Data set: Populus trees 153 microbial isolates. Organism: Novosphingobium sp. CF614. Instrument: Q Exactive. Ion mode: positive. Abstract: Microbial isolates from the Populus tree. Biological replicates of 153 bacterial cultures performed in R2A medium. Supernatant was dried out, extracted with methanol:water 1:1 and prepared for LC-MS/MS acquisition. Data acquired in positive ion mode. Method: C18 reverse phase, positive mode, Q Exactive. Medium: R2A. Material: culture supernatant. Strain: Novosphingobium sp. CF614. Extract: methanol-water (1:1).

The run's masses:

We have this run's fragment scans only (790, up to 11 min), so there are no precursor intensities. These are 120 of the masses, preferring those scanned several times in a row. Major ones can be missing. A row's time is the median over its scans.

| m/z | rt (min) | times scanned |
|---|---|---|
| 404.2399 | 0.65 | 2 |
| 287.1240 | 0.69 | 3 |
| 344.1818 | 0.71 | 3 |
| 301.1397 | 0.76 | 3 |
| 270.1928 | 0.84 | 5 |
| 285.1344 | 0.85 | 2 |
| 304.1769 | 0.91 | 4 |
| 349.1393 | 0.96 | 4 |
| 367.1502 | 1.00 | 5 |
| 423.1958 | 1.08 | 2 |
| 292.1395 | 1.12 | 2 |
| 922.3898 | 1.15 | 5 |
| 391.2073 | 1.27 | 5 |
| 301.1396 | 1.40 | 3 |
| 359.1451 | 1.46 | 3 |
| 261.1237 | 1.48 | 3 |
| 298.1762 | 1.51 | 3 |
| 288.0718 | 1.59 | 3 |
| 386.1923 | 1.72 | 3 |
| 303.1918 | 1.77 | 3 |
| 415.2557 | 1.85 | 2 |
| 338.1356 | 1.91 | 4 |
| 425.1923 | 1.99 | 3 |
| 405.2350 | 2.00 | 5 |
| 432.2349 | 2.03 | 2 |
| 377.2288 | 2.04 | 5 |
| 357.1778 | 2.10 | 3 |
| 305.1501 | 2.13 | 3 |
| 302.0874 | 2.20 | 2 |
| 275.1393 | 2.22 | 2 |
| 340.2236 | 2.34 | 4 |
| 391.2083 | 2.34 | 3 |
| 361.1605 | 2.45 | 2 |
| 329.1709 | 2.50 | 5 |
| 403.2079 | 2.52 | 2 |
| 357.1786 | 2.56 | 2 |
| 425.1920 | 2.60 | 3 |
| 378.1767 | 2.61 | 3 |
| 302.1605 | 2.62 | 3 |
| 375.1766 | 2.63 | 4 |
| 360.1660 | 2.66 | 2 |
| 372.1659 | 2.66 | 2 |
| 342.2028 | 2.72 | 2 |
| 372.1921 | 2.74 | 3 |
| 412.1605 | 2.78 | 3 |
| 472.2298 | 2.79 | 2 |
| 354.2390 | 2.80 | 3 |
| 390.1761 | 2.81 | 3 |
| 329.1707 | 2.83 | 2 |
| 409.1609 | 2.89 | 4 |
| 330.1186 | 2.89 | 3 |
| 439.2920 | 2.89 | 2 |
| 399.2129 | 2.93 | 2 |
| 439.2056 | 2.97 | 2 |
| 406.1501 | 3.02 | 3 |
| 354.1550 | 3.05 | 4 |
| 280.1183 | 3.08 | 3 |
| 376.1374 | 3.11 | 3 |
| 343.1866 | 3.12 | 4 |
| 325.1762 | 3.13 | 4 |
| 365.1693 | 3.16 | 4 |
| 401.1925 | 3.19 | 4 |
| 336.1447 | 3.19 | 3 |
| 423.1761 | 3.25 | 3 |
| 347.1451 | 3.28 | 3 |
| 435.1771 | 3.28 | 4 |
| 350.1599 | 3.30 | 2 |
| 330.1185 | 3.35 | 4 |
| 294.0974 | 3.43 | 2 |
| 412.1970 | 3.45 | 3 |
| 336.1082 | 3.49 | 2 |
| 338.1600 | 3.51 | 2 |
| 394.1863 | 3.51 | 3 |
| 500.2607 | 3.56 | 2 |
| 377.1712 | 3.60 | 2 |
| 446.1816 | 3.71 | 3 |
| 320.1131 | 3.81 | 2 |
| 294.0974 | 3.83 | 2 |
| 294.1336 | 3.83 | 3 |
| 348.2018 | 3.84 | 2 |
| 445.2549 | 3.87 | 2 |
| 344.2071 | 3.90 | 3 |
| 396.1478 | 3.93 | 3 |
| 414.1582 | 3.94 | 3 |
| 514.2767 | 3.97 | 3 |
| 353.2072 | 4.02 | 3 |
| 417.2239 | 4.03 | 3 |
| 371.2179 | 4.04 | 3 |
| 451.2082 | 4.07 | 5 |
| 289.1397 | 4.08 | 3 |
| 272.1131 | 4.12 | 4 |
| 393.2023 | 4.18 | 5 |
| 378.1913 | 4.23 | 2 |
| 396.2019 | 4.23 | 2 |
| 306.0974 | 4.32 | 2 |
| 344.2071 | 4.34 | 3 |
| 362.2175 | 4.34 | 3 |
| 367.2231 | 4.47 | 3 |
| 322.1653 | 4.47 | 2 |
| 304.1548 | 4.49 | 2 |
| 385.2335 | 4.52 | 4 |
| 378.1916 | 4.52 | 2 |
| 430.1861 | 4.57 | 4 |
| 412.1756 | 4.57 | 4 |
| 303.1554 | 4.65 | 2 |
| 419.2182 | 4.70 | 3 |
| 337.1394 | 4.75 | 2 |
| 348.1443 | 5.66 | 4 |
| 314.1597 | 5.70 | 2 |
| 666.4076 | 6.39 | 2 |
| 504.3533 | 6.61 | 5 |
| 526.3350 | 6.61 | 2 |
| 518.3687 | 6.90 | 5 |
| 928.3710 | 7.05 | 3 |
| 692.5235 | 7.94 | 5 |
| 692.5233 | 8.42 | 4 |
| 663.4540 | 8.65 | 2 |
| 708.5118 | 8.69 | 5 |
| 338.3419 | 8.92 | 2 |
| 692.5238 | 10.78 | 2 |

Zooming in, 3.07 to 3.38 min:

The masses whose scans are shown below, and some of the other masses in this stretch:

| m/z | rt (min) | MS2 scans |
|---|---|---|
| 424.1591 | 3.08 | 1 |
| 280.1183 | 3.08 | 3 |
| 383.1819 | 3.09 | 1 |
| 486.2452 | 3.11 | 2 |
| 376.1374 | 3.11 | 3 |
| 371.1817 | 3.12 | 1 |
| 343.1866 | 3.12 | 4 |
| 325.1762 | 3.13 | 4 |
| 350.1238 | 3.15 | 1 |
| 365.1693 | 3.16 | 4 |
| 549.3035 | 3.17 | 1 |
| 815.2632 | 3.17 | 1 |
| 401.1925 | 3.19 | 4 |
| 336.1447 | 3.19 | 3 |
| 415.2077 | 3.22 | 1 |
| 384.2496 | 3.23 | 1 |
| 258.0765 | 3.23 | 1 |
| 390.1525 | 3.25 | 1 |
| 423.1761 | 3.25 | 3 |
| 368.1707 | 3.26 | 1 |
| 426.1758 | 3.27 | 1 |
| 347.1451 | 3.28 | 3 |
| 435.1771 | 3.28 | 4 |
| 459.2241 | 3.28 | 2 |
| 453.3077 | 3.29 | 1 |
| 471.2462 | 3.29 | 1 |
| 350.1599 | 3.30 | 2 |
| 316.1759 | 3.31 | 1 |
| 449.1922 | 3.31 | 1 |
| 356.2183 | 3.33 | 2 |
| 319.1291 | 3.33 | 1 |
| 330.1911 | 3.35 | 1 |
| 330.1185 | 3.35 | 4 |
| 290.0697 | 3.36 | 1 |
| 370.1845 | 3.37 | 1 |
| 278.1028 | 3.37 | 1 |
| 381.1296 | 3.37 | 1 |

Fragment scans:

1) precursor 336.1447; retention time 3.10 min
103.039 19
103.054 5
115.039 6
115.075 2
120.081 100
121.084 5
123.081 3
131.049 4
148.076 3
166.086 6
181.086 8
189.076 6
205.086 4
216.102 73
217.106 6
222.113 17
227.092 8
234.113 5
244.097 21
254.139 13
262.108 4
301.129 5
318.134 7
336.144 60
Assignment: Composition C17H22NO6+; not identified further.

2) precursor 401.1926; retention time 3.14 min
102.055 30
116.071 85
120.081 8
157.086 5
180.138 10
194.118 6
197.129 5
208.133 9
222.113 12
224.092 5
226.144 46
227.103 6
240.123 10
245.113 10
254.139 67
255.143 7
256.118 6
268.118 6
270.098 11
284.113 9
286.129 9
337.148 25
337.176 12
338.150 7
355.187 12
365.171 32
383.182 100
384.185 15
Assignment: Ion C18H29N2O8+, likely [M+H]+ of C18H28N2O8; structure open.

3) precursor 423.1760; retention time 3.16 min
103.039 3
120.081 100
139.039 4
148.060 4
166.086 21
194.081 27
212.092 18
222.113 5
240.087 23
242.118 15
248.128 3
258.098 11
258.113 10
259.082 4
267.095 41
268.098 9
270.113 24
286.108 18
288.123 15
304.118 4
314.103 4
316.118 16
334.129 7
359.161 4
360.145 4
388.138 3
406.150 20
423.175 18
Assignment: Composition C20H27N2O8+; not identified further. Class: Carboxylic acids and derivatives.

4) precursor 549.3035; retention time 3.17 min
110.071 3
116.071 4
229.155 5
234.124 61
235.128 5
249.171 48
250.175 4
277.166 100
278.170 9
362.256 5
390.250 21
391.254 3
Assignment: Tentative composition C26H41N6O7+. This scan alone may not settle the call.

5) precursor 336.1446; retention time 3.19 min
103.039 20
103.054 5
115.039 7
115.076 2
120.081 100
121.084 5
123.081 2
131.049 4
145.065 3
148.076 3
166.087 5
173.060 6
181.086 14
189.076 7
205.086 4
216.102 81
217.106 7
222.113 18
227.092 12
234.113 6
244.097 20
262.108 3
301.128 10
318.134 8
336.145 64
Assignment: Composition C17H22NO6+; not identified further.

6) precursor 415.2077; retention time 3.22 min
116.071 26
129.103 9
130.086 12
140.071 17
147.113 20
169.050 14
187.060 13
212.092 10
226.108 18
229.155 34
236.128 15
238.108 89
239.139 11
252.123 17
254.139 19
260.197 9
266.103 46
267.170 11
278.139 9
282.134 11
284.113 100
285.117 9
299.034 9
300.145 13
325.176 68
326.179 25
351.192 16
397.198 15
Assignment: Tentative composition C19H31N2O8+.

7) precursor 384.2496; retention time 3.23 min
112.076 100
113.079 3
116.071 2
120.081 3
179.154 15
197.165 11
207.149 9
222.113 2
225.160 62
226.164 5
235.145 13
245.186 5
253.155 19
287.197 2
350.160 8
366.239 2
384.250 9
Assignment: Ion C19H34N3O5+, likely [M+H]+ of C19H33N3O5; structure open. Class: Carboxylic acids and derivatives.

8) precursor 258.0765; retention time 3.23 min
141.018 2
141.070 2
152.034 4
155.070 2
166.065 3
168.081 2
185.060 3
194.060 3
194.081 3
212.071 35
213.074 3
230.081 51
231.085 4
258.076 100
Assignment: Ion C14H12NO4+, likely [M+H]+ of C14H11NO4; structure open.

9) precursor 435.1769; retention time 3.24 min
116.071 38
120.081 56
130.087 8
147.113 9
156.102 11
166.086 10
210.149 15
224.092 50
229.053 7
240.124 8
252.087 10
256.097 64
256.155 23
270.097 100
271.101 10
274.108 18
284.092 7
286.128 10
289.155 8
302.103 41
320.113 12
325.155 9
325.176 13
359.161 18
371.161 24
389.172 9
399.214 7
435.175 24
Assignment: Ion C21H27N2O8+, likely [M+H]+ of C21H26N2O8; structure open.

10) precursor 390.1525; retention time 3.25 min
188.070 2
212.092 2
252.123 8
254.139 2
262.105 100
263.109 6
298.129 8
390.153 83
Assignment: Ion C18H25NNaO7+, likely [M+Na]+ of C18H25NO7; structure open. This ion alone may not settle the call.

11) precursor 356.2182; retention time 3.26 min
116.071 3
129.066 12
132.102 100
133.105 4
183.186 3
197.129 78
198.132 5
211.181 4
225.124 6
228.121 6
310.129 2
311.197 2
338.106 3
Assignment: Ion C17H30N3O5+, likely [M+H]+ of C17H29N3O5; structure open.

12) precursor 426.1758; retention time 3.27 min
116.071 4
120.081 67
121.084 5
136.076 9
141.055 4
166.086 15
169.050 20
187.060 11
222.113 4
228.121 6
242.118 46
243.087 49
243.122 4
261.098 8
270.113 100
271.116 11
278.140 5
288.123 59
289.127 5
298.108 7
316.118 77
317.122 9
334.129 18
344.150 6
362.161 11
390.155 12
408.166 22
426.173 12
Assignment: Ion C20H28NO9+, likely [M+H]+ of C20H27NO9; structure open.

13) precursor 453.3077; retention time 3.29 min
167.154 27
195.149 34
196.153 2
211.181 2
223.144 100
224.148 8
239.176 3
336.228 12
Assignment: Ion C23H41N4O5+, likely [M+H]+ of C23H40N4O5; structure open.

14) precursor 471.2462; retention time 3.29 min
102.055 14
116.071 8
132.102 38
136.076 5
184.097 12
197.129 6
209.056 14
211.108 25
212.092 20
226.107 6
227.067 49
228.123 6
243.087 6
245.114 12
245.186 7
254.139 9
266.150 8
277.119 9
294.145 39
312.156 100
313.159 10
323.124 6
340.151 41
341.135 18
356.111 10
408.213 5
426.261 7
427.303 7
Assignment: Tentative composition C21H35N4O8+.

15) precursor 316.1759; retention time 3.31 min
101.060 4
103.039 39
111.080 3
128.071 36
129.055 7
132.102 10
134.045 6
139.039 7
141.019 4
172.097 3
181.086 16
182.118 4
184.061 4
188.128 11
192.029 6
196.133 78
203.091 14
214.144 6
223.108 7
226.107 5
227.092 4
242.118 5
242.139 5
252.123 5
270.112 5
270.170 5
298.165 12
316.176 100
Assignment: Composition C15H26NO6+; not identified further.

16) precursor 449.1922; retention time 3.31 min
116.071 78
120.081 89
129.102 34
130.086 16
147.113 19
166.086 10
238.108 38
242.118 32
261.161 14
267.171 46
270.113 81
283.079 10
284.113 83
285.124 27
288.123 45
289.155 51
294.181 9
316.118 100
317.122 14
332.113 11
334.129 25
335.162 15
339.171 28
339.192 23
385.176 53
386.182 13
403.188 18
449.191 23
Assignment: Ion C22H29N2O8+, likely [M+H]+ of C22H28N2O8; structure open.

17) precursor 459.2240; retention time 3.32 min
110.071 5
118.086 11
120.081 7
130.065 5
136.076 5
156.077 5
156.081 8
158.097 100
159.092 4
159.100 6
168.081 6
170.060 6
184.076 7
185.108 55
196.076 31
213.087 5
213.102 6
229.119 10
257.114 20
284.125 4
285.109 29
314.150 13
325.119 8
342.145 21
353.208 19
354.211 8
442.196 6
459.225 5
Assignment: Ion C23H31N4O6+, likely [M+H]+ of C23H30N4O6; structure open. Class: Carboxylic acids and derivatives.

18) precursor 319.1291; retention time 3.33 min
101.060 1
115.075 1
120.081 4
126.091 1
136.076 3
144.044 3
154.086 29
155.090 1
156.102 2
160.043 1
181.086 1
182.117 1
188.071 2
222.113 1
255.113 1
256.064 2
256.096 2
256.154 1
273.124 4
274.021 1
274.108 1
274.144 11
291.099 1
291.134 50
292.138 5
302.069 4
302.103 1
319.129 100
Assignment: Tentative composition C16H19N2O5+.

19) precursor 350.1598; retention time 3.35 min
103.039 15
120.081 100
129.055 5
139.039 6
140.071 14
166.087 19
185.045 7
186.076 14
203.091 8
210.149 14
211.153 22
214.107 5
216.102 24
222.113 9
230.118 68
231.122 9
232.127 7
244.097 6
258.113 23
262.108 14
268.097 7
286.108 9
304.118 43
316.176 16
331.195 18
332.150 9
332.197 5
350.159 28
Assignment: Ion C18H24NO6+, likely [M+H]+ of C18H23NO6; structure open. Class: Carboxylic acids and derivatives.

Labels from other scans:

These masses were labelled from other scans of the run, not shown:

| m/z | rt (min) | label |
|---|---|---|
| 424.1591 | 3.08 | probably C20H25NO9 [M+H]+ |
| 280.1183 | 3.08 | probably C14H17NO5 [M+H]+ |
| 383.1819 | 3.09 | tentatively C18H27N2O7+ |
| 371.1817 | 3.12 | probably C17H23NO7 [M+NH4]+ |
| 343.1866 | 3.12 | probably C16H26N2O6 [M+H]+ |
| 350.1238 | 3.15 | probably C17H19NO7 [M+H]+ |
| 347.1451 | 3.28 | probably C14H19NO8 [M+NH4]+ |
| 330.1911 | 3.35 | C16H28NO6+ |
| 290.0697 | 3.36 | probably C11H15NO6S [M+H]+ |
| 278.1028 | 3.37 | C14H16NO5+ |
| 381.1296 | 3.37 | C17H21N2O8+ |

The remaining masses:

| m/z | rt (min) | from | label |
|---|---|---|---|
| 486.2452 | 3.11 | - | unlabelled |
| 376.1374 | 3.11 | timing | probably [M+Na]+ of the molecule that gives 371.1817 (C17H23NO7) |
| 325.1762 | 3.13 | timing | probably [M+H-H2O]+ of the molecule that gives 343.1866 (C16H26N2O6) |
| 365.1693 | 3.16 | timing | probably [M+Na]+ of the molecule that gives 343.1866 (C16H26N2O6) |
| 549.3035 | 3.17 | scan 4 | tentatively C26H41N6O7+ |
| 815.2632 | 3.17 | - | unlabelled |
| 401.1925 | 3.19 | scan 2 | probably C18H28N2O8 [M+H]+ |
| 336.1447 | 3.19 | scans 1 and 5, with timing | probably [M+H-H2O]+ of the molecule that gives 371.1817 (C17H23NO7) |
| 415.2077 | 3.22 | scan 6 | tentatively C19H31N2O8+ |
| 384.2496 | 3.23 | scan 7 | probably C19H33N3O5 [M+H]+ |
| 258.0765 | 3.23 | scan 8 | probably C14H11NO4 [M+H]+ |
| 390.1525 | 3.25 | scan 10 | probably C18H25NO7 [M+Na]+ |
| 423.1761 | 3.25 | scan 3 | C20H27N2O8+ |
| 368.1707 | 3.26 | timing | probably [M+H]+ of the molecule that gives 390.1525 (C18H25NO7) |
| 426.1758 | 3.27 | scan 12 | probably C20H27NO9 [M+H]+ |
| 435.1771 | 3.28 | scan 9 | probably C21H26N2O8 [M+H]+ |
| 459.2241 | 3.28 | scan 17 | probably C23H30N4O6 [M+H]+ |
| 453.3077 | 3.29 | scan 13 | probably C23H40N4O5 [M+H]+ |
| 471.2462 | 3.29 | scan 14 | tentatively C21H35N4O8+ |
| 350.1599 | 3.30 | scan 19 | probably C18H23NO6 [M+H]+ |
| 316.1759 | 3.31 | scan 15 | C15H26NO6+ |
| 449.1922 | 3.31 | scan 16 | probably C22H28N2O8 [M+H]+ |
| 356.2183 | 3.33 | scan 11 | probably C17H29N3O5 [M+H]+ |
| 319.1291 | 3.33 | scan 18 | tentatively C16H19N2O5+ |
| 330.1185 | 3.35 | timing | probably [M+H]+ of the molecule that gives 347.1451 (C14H19NO8) |
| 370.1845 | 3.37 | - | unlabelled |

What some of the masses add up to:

- At 3.12 min, 3 masses probably come from one molecule, C17H23NO7: 371.1817 [M+NH4]+, 376.1374 [M+Na]+ and 336.1447 [M+H-H2O]+.
- At 3.12 min, 3 masses probably come from one molecule, C16H26N2O6: 343.1866 [M+H]+, 365.1693 [M+Na]+ and 325.1762 [M+H-H2O]+.
- At 3.25 min, 2 masses probably come from one molecule, C18H25NO7: 390.1525 [M+Na]+ and 368.1707 [M+H]+.
- At 3.28 min, 2 masses probably come from one molecule, C14H19NO8: 347.1451 [M+NH4]+ and 330.1185 [M+H]+.